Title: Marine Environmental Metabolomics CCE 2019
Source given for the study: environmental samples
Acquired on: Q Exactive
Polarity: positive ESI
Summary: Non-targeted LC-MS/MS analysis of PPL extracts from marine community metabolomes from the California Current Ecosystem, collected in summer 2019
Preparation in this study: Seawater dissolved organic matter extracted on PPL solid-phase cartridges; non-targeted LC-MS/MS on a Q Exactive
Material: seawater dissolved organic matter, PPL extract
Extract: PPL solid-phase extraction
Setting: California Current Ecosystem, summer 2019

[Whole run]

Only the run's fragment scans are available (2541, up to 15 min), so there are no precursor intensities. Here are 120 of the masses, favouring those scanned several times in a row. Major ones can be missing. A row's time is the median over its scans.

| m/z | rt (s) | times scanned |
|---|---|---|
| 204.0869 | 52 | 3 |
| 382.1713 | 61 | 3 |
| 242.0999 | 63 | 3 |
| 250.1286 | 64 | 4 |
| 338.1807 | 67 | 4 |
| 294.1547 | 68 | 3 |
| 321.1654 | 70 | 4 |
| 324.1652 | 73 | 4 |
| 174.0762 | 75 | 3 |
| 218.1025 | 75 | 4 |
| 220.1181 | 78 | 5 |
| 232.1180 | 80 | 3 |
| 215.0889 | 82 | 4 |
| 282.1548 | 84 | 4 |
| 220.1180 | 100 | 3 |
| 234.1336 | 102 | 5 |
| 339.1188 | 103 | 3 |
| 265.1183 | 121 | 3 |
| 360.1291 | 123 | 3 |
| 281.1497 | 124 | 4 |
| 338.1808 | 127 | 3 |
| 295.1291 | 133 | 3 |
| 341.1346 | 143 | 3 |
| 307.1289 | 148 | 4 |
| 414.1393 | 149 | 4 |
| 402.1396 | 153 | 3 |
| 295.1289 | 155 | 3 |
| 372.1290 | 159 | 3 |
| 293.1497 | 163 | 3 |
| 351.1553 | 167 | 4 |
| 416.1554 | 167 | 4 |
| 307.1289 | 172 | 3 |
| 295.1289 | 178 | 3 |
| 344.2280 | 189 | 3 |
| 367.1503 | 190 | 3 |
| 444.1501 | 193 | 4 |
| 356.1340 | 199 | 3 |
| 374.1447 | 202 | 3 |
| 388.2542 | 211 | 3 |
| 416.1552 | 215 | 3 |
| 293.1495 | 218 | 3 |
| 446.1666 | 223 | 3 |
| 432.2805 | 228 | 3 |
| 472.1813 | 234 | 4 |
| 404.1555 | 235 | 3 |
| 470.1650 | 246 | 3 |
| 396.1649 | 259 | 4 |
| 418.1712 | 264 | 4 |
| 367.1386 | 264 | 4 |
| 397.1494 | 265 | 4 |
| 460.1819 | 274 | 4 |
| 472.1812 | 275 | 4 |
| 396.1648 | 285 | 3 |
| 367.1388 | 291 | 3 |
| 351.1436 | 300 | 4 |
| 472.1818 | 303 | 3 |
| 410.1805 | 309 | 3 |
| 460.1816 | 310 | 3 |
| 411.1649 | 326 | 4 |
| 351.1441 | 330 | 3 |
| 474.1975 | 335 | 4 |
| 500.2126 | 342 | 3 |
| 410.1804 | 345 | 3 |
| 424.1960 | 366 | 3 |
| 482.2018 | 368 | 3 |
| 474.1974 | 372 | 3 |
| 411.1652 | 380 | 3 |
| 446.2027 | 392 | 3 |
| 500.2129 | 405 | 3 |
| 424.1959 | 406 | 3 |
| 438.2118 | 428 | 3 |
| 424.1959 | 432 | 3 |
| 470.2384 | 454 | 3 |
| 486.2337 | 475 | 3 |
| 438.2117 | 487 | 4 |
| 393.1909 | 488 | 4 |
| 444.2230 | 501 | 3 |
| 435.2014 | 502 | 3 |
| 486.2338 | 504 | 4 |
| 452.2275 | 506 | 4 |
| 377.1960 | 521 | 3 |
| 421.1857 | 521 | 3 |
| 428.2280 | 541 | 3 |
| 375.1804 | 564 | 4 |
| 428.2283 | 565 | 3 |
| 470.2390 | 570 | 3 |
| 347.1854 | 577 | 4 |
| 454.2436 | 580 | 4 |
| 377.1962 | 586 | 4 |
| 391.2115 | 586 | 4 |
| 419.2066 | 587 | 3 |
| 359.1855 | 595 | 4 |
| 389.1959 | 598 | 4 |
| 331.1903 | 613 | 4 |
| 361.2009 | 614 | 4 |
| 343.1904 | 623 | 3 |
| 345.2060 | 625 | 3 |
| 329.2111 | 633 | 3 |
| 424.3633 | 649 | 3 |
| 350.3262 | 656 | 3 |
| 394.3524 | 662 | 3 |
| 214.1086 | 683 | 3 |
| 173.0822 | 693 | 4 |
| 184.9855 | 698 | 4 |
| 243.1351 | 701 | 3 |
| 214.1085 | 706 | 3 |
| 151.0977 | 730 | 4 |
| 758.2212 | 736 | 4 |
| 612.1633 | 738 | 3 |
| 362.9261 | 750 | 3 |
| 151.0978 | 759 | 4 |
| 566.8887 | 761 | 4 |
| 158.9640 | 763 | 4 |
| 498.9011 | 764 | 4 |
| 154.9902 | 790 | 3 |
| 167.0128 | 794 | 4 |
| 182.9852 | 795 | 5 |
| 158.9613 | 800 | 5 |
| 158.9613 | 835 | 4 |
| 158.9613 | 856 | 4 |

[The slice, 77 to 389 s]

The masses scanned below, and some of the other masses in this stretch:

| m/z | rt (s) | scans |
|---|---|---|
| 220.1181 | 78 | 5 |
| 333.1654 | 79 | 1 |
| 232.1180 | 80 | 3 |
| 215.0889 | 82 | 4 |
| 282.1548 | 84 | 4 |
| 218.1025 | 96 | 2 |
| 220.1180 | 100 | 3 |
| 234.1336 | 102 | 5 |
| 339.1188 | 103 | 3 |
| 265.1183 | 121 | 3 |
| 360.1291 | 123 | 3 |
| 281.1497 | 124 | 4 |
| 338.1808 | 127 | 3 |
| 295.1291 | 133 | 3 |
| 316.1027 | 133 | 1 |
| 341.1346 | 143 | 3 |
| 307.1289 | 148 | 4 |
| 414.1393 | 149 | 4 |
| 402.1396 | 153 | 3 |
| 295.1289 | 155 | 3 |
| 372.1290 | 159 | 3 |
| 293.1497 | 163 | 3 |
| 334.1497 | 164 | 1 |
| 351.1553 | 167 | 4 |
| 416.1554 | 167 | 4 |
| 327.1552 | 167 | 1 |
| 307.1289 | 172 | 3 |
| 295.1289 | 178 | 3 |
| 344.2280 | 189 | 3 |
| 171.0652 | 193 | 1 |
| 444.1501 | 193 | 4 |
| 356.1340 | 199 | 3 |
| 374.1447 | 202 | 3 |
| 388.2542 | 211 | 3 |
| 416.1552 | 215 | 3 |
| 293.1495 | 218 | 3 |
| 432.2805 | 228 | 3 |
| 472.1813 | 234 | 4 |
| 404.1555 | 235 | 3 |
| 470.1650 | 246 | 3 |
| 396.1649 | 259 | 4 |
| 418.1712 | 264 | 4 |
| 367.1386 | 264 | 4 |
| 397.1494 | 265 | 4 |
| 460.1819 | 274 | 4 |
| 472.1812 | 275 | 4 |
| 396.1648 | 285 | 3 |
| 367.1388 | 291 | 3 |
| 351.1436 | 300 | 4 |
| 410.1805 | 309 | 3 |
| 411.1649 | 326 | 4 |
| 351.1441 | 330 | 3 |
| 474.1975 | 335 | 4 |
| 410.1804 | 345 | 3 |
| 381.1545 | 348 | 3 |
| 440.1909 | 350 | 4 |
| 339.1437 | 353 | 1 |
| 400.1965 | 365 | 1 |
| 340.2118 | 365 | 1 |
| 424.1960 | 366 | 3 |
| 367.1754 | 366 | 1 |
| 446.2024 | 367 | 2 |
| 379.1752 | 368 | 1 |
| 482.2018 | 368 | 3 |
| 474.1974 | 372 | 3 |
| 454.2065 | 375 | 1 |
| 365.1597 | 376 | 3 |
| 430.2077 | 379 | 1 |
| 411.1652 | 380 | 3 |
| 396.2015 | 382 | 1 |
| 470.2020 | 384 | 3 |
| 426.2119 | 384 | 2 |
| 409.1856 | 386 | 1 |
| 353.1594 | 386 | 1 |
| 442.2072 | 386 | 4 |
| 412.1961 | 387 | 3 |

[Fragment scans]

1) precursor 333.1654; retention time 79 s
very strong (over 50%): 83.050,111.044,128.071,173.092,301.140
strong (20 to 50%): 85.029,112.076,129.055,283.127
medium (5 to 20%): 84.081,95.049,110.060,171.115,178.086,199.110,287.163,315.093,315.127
Likely formula C14H24N2O7 ([M+H]+, ion C14H25N2O7+). (p = 0.75).
Peak assignments: m/z 83.050 C5H7O+; m/z 84.081 C5H10N+; m/z 85.029 C4H5O2+; m/z 95.049 C6H7O+; m/z 110.060 C6H8NO+; m/z 111.044 C6H7O2+; m/z 112.076 C6H10NO+; m/z 128.071 C6H10NO2+; m/z 129.055 C6H9O3+; m/z 178.086 C10H12NO2+; m/z 301.140 C13H21N2O6+ loss of CH4O

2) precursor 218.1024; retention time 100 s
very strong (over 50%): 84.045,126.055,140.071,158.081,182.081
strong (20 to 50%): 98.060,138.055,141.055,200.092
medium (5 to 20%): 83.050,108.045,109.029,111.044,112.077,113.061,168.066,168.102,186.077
Level 3: related to the [M+H-H2O]+ ion of N-Acetyl-D-Mannosamine, CC(=O)NC(C=O)C(O)C(O)C(O)CO, with +CH2 (+14.0157 Da). That gives C9H16NO5+. The link is tentative.
Peak assignments: m/z 83.050 C5H7O+; m/z 84.045 C4H6NO+; m/z 98.060 C5H8NO+; m/z 108.045 C6H6NO+; m/z 109.029 C6H5O2+; m/z 111.044 C6H7O2+; m/z 112.077 C6H10NO+; m/z 113.061 C6H9O2+; m/z 126.055 C6H8NO2+ loss of C3H8O3; m/z 138.055 C7H8NO2+; m/z 140.071 C7H10NO2+ loss of C2H6O3; m/z 141.055 C7H9O3+ loss of C2H7NO2; m/z 158.081 C7H12NO3+ loss of C2H4O2; m/z 168.066 C8H10NO3+; m/z 182.081 C9H12NO3+ loss of 2 H2O; m/z 186.077 C8H12NO4+ loss of CH4O; m/z 200.092 C9H14NO4+ loss of H2O

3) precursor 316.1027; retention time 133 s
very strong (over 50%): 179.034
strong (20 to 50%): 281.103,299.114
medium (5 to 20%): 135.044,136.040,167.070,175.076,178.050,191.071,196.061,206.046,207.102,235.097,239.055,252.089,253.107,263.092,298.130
The ion is C13H18NO8+. (p = 0.91).
Peak assignments: m/z 135.044 C8H7O2+; m/z 136.040 C7H6NO2+; m/z 167.070 C9H11O3+; m/z 175.076 C11H11O2+; m/z 178.050 C9H8NO3+; m/z 179.034 C9H7O4+; m/z 191.071 C11H11O3+; m/z 196.061 C9H10NO4+; m/z 206.046 C10H8NO4+; m/z 207.102 C12H15O3+; m/z 239.055 C11H11O6+ loss of C2H7NO2

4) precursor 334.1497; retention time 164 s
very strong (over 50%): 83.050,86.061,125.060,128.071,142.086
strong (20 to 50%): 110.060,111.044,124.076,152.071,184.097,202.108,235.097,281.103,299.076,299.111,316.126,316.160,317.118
The ion is C14H24NO8+. (p = 0.91).
Peak assignments: m/z 83.050 C5H7O+; m/z 111.044 C6H7O2+; m/z 125.060 C7H9O2+; m/z 152.071 C8H10NO2+; m/z 184.097 C9H14NO3+; m/z 202.108 C9H16NO4+; m/z 235.097 C13H15O4+; m/z 281.103 C14H17O6+ loss of 2 H2O + NH3

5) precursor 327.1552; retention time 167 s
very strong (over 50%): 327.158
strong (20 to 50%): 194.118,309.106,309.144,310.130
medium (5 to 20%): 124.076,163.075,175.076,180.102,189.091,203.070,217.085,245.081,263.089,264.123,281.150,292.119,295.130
The ion is C15H23N2O6+. (p = 0.99).
Peak assignments: m/z 124.076 C7H10NO+; m/z 175.076 C11H11O2+; m/z 180.102 C10H14NO2+; m/z 189.091 C12H13O2+; m/z 194.118 C11H16NO2+; m/z 203.070 C12H11O3+; m/z 245.081 C14H13O4+; m/z 264.123 C14H18NO4+ loss of CH5NO2; m/z 281.150 C14H21N2O4+ loss of CH2O2; m/z 292.119 C15H18NO5+ loss of H2O + NH3; m/z 295.130 C14H19N2O5+ loss of CH4O; m/z 310.130 C15H20NO6+ loss of NH3; m/z 327.158 C15H23N2O6+ precursor

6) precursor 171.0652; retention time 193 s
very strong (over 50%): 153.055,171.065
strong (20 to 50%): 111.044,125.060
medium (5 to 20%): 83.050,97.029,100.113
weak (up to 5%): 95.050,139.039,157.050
Likely formula C8H10O4 ([M+H]+, ion C8H11O4+). (p = 0.88).
Peak assignments: m/z 83.050 C5H7O+ loss of C3H4O3; m/z 97.029 C5H5O2+ loss of C3H6O2; m/z 111.044 C6H7O2+ loss of C2H4O2; m/z 125.060 C7H9O2+ loss of CH2O2; m/z 153.055 C8H9O3+ loss of H2O; m/z 157.050 C7H9O4+ loss of CH2; m/z 171.065 C8H11O4+ precursor

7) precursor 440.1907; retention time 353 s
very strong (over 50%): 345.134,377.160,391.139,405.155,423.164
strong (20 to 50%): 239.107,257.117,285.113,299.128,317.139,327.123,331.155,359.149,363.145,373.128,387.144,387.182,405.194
Likely formula C21H26O9 ([M+NH4]+, ion C21H30NO9+). (p = 0.97).
Peak assignments: m/z 239.107 C16H15O2+; m/z 299.128 C18H19O4+; m/z 317.139 C18H21O5+; m/z 327.123 C19H19O5+; m/z 331.155 C19H23O5+; m/z 345.134 C19H21O6+; m/z 359.149 C20H23O6+; m/z 363.145 C19H23O7+ loss of C2H7NO2; m/z 377.160 C20H25O7+ loss of CH5NO2; m/z 387.144 C21H23O7+ loss of 2 H2O + NH3; m/z 391.139 C20H23O8+; m/z 405.155 C21H25O8+ loss of H2O + NH3

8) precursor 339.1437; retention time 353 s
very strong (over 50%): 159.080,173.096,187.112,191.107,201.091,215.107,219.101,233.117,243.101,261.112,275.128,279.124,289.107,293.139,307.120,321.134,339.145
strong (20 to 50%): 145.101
The ion is C17H23O7+. (p = 1.00).
Peak assignments: m/z 145.101 C11H13+; m/z 159.080 C11H11O+; m/z 187.112 C13H15O+; m/z 191.107 C12H15O2+; m/z 201.091 C13H13O2+; m/z 215.107 C14H15O2+; m/z 219.101 C13H15O3+; m/z 233.117 C14H17O3+; m/z 261.112 C15H17O4+ loss of C2H6O3; m/z 275.128 C16H19O4+ loss of CH2O2 + H2O; m/z 279.124 C15H19O5+ loss of C2H4O2; m/z 289.107 C16H17O5+; m/z 293.139 C16H21O5+ loss of CH2O2; m/z 307.120 C16H19O6+ loss of CH4O; m/z 321.134 C17H21O6+ loss of H2O; m/z 339.145 C17H23O7+ precursor

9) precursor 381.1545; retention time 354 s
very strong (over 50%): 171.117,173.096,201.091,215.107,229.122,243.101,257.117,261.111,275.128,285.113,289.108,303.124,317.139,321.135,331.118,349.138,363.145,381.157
Likely formula C19H24O8 ([M+H]+, ion C19H25O8+). (p = 0.93).
Peak assignments: m/z 171.117 C13H15+; m/z 201.091 C13H13O2+; m/z 215.107 C14H15O2+; m/z 229.122 C15H17O2+; m/z 257.117 C16H17O3+; m/z 275.128 C16H19O4+; m/z 285.113 C17H17O4+; m/z 289.108 C16H17O5+ loss of C3H8O3; m/z 303.124 C17H19O5+ loss of C2H6O3; m/z 317.139 C18H21O5+ loss of CH2O2 + H2O; m/z 321.135 C17H21O6+ loss of C2H4O2; m/z 331.118 C18H19O6+; m/z 363.145 C19H23O7+ loss of H2O; m/z 381.157 C19H25O8+ precursor

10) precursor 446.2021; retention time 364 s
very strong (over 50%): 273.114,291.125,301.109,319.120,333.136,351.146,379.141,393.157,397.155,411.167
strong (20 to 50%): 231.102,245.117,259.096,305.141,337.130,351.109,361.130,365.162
Likely formula C20H28O10 ([M+NH4]+, ion C20H32NO10+). (p = 0.97).
Peak assignments: m/z 231.102 C14H15O3+; m/z 245.117 C15H17O3+; m/z 301.109 C17H17O5+; m/z 305.141 C17H21O5+; m/z 319.120 C17H19O6+; m/z 333.136 C18H21O6+; m/z 337.130 C17H21O7+; m/z 351.109 C17H19O8+; m/z 351.146 C18H23O7+; m/z 361.130 C19H21O7+; m/z 365.162 C19H25O7+; m/z 379.141 C19H23O8+; m/z 393.157 C20H25O8+ loss of 2 H2O + NH3; m/z 411.167 C20H27O9+ loss of H2O + NH3

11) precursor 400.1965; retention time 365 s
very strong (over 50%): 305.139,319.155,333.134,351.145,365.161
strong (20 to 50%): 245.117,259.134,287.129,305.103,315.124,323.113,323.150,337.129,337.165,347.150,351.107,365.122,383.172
Likely formula C19H26O8 ([M+NH4]+, ion C19H30NO8+). (p = 0.99).
Peak assignments: m/z 259.134 C16H19O3+; m/z 287.129 C17H19O4+; m/z 305.103 C16H17O6+; m/z 305.139 C17H21O5+; m/z 315.124 C18H19O5+; m/z 319.155 C18H23O5+; m/z 323.113 C16H19O7+; m/z 323.150 C17H23O6+ loss of C2H7NO2; m/z 333.134 C18H21O6+; m/z 337.129 C17H21O7+; m/z 337.165 C18H25O6+ loss of CH5NO2; m/z 347.150 C19H23O6+ loss of 2 H2O + NH3; m/z 351.145 C18H23O7+; m/z 365.161 C19H25O7+ loss of H2O + NH3; m/z 383.172 C19H27O8+ loss of NH3

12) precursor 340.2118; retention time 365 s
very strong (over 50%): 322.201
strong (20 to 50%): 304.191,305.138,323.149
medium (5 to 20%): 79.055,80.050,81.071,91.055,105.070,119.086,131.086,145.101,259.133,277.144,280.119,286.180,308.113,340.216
The ion is C18H30NO5+. (p = 0.99).
Peak assignments: m/z 79.055 C6H7+; m/z 80.050 C5H6N+; m/z 81.071 C6H9+; m/z 91.055 C7H7+; m/z 105.070 C8H9+; m/z 119.086 C9H11+; m/z 131.086 C10H11+; m/z 145.101 C11H13+; m/z 259.133 C16H19O3+; m/z 277.144 C16H21O4+; m/z 304.191 C18H26NO3+ loss of 2 H2O; m/z 322.201 C18H28NO4+ loss of H2O; m/z 340.216 C18H30NO5+ precursor

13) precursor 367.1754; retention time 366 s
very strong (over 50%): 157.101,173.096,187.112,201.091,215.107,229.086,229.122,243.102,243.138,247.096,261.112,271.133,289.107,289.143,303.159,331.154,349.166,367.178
Likely formula C19H26O7 ([M+H]+, ion C19H27O7+). (p = 0.92).
Peak assignments: m/z 157.101 C12H13+; m/z 187.112 C13H15O+; m/z 201.091 C13H13O2+; m/z 215.107 C14H15O2+; m/z 229.122 C15H17O2+; m/z 243.138 C16H19O2+; m/z 261.112 C15H17O4+; m/z 271.133 C17H19O3+; m/z 289.107 C16H17O5+; m/z 289.143 C17H21O4+ loss of C2H6O3; m/z 303.159 C18H23O4+ loss of CH2O2 + H2O; m/z 331.154 C19H23O5+ loss of 2 H2O; m/z 349.166 C19H25O6+ loss of H2O; m/z 367.178 C19H27O7+ precursor

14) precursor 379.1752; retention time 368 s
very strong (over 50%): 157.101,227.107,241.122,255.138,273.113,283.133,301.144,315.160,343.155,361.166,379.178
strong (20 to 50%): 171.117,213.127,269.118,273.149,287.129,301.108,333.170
The ion is C20H27O7+. (p = 1.00).
Peak assignments: m/z 157.101 C12H13+; m/z 171.117 C13H15+; m/z 227.107 C15H15O2+; m/z 241.122 C16H17O2+; m/z 255.138 C17H19O2+; m/z 269.118 C17H17O3+; m/z 273.113 C16H17O4+; m/z 273.149 C17H21O3+; m/z 283.133 C18H19O3+; m/z 287.129 C17H19O4+ loss of C3H8O3; m/z 301.108 C17H17O5+; m/z 301.144 C18H21O4+ loss of C2H6O3; m/z 315.160 C19H23O4+ loss of CH2O2 + H2O; m/z 333.170 C19H25O5+ loss of CH2O2; m/z 343.155 C20H23O5+ loss of 2 H2O; m/z 361.166 C20H25O6+ loss of H2O; m/z 379.178 C20H27O7+ precursor

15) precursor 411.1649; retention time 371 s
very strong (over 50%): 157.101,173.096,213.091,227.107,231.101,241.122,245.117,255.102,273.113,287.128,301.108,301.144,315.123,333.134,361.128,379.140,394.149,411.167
Likely formula C20H26O9 ([M+H]+, ion C20H27O9+). (p = 0.92).
Peak assignments: m/z 157.101 C12H13+; m/z 213.091 C14H13O2+; m/z 227.107 C15H15O2+; m/z 241.122 C16H17O2+; m/z 245.117 C15H17O3+; m/z 273.113 C16H17O4+; m/z 287.128 C17H19O4+; m/z 301.108 C17H17O5+; m/z 301.144 C18H21O4+; m/z 315.123 C18H19O5+; m/z 333.134 C18H21O6+ loss of C2H6O3; m/z 379.140 C19H23O8+ loss of CH4O; m/z 411.167 C20H27O9+ precursor

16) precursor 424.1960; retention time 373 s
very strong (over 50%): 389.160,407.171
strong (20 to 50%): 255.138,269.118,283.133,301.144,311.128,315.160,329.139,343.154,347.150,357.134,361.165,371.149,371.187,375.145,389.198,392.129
Likely formula C21H26O8 ([M+NH4]+, ion C21H30NO8+). (p = 0.94).
Peak assignments: m/z 255.138 C17H19O2+; m/z 283.133 C18H19O3+; m/z 301.144 C18H21O4+; m/z 311.128 C19H19O4+; m/z 315.160 C19H23O4+; m/z 329.139 C19H21O5+; m/z 343.154 C20H23O5+; m/z 347.150 C19H23O6+ loss of C2H7NO2; m/z 357.134 C20H21O6+; m/z 361.165 C20H25O6+ loss of CH5NO2; m/z 371.149 C21H23O6+ loss of 2 H2O + NH3; m/z 375.145 C20H23O7+; m/z 389.160 C21H25O7+ loss of H2O + NH3; m/z 407.171 C21H27O8+ loss of NH3

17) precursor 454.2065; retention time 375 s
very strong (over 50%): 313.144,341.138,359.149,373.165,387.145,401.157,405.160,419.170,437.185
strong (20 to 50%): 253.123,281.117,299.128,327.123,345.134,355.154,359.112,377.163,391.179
Likely formula C22H28O9 ([M+NH4]+, ion C22H32NO9+). (p = 0.98).
Peak assignments: m/z 313.144 C19H21O4+; m/z 327.123 C19H19O5+; m/z 345.134 C19H21O6+; m/z 359.149 C20H23O6+; m/z 373.165 C21H25O6+; m/z 387.145 C21H23O7+; m/z 419.170 C22H27O8+ loss of H2O + NH3

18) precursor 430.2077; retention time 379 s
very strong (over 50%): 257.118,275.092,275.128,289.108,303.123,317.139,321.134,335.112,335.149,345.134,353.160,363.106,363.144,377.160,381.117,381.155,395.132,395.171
Likely formula C20H28O9 ([M+NH4]+, ion C20H32NO9+). (p = 0.98).
Peak assignments: m/z 303.123 C17H19O5+; m/z 317.139 C18H21O5+; m/z 321.134 C17H21O6+; m/z 335.112 C17H19O7+; m/z 335.149 C18H23O6+; m/z 345.134 C19H21O6+; m/z 353.160 C18H25O7+ loss of C2H7NO2; m/z 363.144 C19H23O7+; m/z 377.160 C20H25O7+ loss of 2 H2O + NH3; m/z 381.155 C19H25O8+; m/z 395.171 C20H27O8+ loss of H2O + NH3

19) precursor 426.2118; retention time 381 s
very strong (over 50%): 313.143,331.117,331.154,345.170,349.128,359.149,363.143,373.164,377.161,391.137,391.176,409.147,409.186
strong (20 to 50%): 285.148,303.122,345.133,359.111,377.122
Likely formula C21H28O8 ([M+NH4]+, ion C21H32NO8+). (p = 0.98).
Peak assignments: m/z 285.148 C18H21O3+; m/z 313.143 C19H21O4+; m/z 331.154 C19H23O5+; m/z 345.170 C20H25O5+; m/z 359.149 C20H23O6+; m/z 373.164 C21H25O6+ loss of 2 H2O + NH3; m/z 377.161 C20H25O7+; m/z 391.176 C21H27O7+ loss of H2O + NH3; m/z 409.186 C21H29O8+ loss of NH3

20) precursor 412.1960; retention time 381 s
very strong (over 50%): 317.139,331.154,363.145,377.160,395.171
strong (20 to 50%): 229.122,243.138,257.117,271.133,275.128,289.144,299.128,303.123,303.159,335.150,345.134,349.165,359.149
Likely formula C20H26O8 ([M+NH4]+, ion C20H30NO8+). (p = 0.97).
Peak assignments: m/z 229.122 C15H17O2+; m/z 271.133 C17H19O3+; m/z 275.128 C16H19O4+; m/z 289.144 C17H21O4+; m/z 299.128 C18H19O4+; m/z 303.123 C17H19O5+; m/z 303.159 C18H23O4+; m/z 317.139 C18H21O5+; m/z 331.154 C19H23O5+; m/z 335.150 C18H23O6+ loss of C2H7NO2; m/z 345.134 C19H21O6+; m/z 349.165 C19H25O6+ loss of CH5NO2; m/z 359.149 C20H23O6+ loss of 2 H2O + NH3; m/z 363.145 C19H23O7+; m/z 377.160 C20H25O7+ loss of H2O + NH3; m/z 395.171 C20H27O8+ loss of NH3

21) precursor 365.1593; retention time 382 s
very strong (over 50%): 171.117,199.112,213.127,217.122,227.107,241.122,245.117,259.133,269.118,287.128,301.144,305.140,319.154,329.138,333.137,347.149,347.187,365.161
The ion is C19H25O7+. (p = 1.00).
Peak assignments: m/z 171.117 C13H15+; m/z 199.112 C14H15O+; m/z 217.122 C14H17O2+; m/z 227.107 C15H15O2+; m/z 241.122 C16H17O2+; m/z 259.133 C16H19O3+; m/z 269.118 C17H17O3+; m/z 287.128 C17H19O4+ loss of C2H6O3; m/z 301.144 C18H21O4+ loss of CH2O2 + H2O; m/z 305.140 C17H21O5+ loss of C2H4O2; m/z 319.154 C18H23O5+ loss of CH2O2; m/z 329.138 C19H21O5+ loss of 2 H2O; m/z 347.149 C19H23O6+ loss of H2O; m/z 365.161 C19H25O7+ precursor

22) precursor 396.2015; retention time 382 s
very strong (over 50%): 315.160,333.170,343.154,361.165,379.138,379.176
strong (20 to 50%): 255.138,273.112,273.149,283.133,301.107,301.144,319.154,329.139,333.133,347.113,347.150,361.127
Likely formula C20H26O7 ([M+NH4]+, ion C20H30NO7+). (p = 0.94).
Peak assignments: m/z 255.138 C17H19O2+; m/z 273.149 C17H21O3+; m/z 283.133 C18H19O3+; m/z 301.107 C17H17O5+; m/z 301.144 C18H21O4+; m/z 315.160 C19H23O4+; m/z 319.154 C18H23O5+ loss of C2H7NO2; m/z 329.139 C19H21O5+; m/z 333.133 C18H21O6+; m/z 333.170 C19H25O5+ loss of CH5NO2; m/z 343.154 C20H23O5+ loss of 2 H2O + NH3; m/z 347.150 C19H23O6+; m/z 361.165 C20H25O6+ loss of H2O + NH3; m/z 379.176 C20H27O7+ loss of NH3

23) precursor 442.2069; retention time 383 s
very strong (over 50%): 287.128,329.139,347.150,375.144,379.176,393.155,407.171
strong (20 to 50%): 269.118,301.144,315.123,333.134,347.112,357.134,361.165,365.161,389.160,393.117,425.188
Likely formula C21H28O9 ([M+NH4]+, ion C21H32NO9+). (p = 0.99).
Peak assignments: m/z 301.144 C18H21O4+; m/z 315.123 C18H19O5+; m/z 329.139 C19H21O5+; m/z 333.134 C18H21O6+; m/z 347.150 C19H23O6+; m/z 357.134 C20H21O6+; m/z 361.165 C20H25O6+; m/z 365.161 C19H25O7+ loss of C2H7NO2; m/z 375.144 C20H23O7+; m/z 379.176 C20H27O7+ loss of CH5NO2; m/z 389.160 C21H25O7+ loss of 2 H2O + NH3; m/z 393.155 C20H25O8+; m/z 407.171 C21H27O8+ loss of H2O + NH3

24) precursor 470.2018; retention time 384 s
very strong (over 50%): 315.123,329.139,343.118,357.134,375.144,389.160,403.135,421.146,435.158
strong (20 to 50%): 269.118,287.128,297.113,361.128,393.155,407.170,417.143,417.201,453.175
The ion is C22H32NO10+. (p = 1.00).
Peak assignments: m/z 287.128 C17H19O4+; m/z 329.139 C19H21O5+; m/z 343.118 C19H19O6+; m/z 357.134 C20H21O6+; m/z 361.128 C19H21O7+; m/z 375.144 C20H23O7+; m/z 389.160 C21H25O7+; m/z 393.155 C20H25O8+ loss of C2H7NO2; m/z 407.170 C21H27O8+ loss of CH5NO2; m/z 417.201 C19H31NO9+•

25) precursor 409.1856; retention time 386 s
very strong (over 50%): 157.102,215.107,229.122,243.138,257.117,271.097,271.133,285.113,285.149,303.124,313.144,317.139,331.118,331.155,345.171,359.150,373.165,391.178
Likely formula C21H28O8 ([M+H]+, ion C21H29O8+). (p = 0.97).
Peak assignments: m/z 157.102 C12H13+; m/z 215.107 C14H15O2+; m/z 243.138 C16H19O2+; m/z 257.117 C16H17O3+; m/z 271.133 C17H19O3+; m/z 285.149 C18H21O3+; m/z 303.124 C17H19O5+; m/z 313.144 C19H21O4+; m/z 317.139 C18H21O5+ loss of C3H8O3; m/z 331.118 C18H19O6+; m/z 331.155 C19H23O5+ loss of C2H6O3; m/z 345.171 C20H25O5+ loss of CH2O2 + H2O; m/z 359.150 C20H23O6+; m/z 373.165 C21H25O6+ loss of 2 H2O

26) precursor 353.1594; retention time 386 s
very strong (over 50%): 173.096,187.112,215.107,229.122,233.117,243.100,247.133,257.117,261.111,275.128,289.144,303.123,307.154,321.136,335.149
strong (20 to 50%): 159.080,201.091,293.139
The ion is C18H25O7+. (p = 1.00).
Peak assignments: m/z 159.080 C11H11O+; m/z 187.112 C13H15O+; m/z 201.091 C13H13O2+; m/z 215.107 C14H15O2+; m/z 229.122 C15H17O2+; m/z 247.133 C15H19O3+; m/z 275.128 C16H19O4+ loss of C2H6O3; m/z 289.144 C17H21O4+ loss of CH2O2 + H2O; m/z 293.139 C16H21O5+ loss of C2H4O2; m/z 303.123 C17H19O5+; m/z 307.154 C17H23O5+ loss of CH2O2; m/z 335.149 C18H23O6+ loss of H2O

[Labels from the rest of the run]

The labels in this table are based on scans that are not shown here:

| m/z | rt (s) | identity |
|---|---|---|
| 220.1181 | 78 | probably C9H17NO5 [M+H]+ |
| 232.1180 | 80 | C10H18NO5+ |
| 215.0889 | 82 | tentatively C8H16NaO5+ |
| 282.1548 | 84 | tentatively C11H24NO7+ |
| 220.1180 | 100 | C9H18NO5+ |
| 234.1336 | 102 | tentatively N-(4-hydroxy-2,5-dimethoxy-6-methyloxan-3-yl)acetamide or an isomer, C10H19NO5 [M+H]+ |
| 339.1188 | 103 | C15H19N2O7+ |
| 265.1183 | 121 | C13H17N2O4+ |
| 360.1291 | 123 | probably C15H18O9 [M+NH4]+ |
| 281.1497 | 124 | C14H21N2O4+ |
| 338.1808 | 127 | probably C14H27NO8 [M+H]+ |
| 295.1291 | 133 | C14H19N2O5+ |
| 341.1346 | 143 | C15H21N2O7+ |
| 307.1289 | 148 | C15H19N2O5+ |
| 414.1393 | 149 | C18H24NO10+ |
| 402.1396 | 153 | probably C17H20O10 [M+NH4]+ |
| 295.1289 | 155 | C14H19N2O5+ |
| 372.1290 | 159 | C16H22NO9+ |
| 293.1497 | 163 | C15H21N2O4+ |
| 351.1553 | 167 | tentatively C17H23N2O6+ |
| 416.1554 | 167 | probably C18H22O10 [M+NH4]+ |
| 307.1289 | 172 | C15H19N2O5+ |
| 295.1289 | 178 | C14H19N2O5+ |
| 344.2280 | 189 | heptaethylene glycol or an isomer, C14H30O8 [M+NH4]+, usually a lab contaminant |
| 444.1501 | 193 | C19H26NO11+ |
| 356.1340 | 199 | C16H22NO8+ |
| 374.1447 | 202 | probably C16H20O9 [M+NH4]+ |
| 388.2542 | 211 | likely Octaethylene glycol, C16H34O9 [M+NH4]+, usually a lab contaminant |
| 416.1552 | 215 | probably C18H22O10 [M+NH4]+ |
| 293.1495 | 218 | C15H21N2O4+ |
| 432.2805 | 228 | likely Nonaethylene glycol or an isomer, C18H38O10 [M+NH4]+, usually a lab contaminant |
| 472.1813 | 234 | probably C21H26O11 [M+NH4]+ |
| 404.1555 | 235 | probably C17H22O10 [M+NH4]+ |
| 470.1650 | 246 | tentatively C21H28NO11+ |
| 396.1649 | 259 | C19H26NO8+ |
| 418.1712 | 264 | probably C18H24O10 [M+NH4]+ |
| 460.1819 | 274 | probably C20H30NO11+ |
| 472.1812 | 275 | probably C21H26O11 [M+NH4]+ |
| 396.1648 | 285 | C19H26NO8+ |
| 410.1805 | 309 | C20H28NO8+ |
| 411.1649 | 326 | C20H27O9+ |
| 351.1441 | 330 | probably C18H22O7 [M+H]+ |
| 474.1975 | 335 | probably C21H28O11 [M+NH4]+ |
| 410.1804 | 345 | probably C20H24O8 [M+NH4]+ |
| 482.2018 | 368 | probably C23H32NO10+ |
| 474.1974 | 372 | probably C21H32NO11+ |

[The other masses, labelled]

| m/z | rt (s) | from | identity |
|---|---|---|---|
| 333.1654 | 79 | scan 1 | probably C14H24N2O7 [M+H]+ |
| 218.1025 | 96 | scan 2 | C9H16NO5+ |
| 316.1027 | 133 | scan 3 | C13H18NO8+ |
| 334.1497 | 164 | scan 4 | C14H24NO8+ |
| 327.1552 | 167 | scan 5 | C15H23N2O6+ |
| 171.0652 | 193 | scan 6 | probably C8H10O4 [M+H]+ |
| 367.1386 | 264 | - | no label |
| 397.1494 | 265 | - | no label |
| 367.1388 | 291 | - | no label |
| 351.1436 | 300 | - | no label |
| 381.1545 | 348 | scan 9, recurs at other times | probably C19H24O8 [M+H]+ (perhaps background, or a peak's tail) |
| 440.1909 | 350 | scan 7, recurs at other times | probably C21H26O9 [M+NH4]+ (perhaps background, or a peak's tail) |
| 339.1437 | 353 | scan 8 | C17H23O7+ |
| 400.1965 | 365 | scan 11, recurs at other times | probably C19H26O8 [M+NH4]+ (perhaps background, or a peak's tail) |
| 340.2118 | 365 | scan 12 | C18H30NO5+ |
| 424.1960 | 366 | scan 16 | probably C21H26O8 [M+NH4]+ |
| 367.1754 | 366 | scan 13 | probably C19H26O7 [M+H]+ |
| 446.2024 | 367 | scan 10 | probably C20H28O10 [M+NH4]+ |
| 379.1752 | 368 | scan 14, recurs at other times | C20H27O7+ (perhaps background, or a peak's tail) |
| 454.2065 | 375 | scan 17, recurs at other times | probably C22H28O9 [M+NH4]+ (perhaps background, or a peak's tail) |
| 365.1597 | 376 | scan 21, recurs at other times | C19H25O7+ (perhaps background, or a peak's tail) |
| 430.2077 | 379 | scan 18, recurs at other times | probably C20H28O9 [M+NH4]+ (perhaps background, or a peak's tail) |
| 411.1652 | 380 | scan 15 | probably C20H26O9 [M+H]+ |
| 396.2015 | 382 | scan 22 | probably C20H26O7 [M+NH4]+ |
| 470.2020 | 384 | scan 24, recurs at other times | C22H32NO10+ (perhaps background, or a peak's tail) |
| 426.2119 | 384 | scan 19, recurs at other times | probably C21H28O8 [M+NH4]+ (perhaps background, or a peak's tail) |
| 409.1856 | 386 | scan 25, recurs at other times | probably C21H28O8 [M+H]+ (perhaps background, or a peak's tail) |
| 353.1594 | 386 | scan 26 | C18H25O7+ |
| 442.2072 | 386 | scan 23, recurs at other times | probably C21H28O9 [M+NH4]+ (perhaps background, or a peak's tail) |
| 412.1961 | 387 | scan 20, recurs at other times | probably C20H26O8 [M+NH4]+ (perhaps background, or a peak's tail) |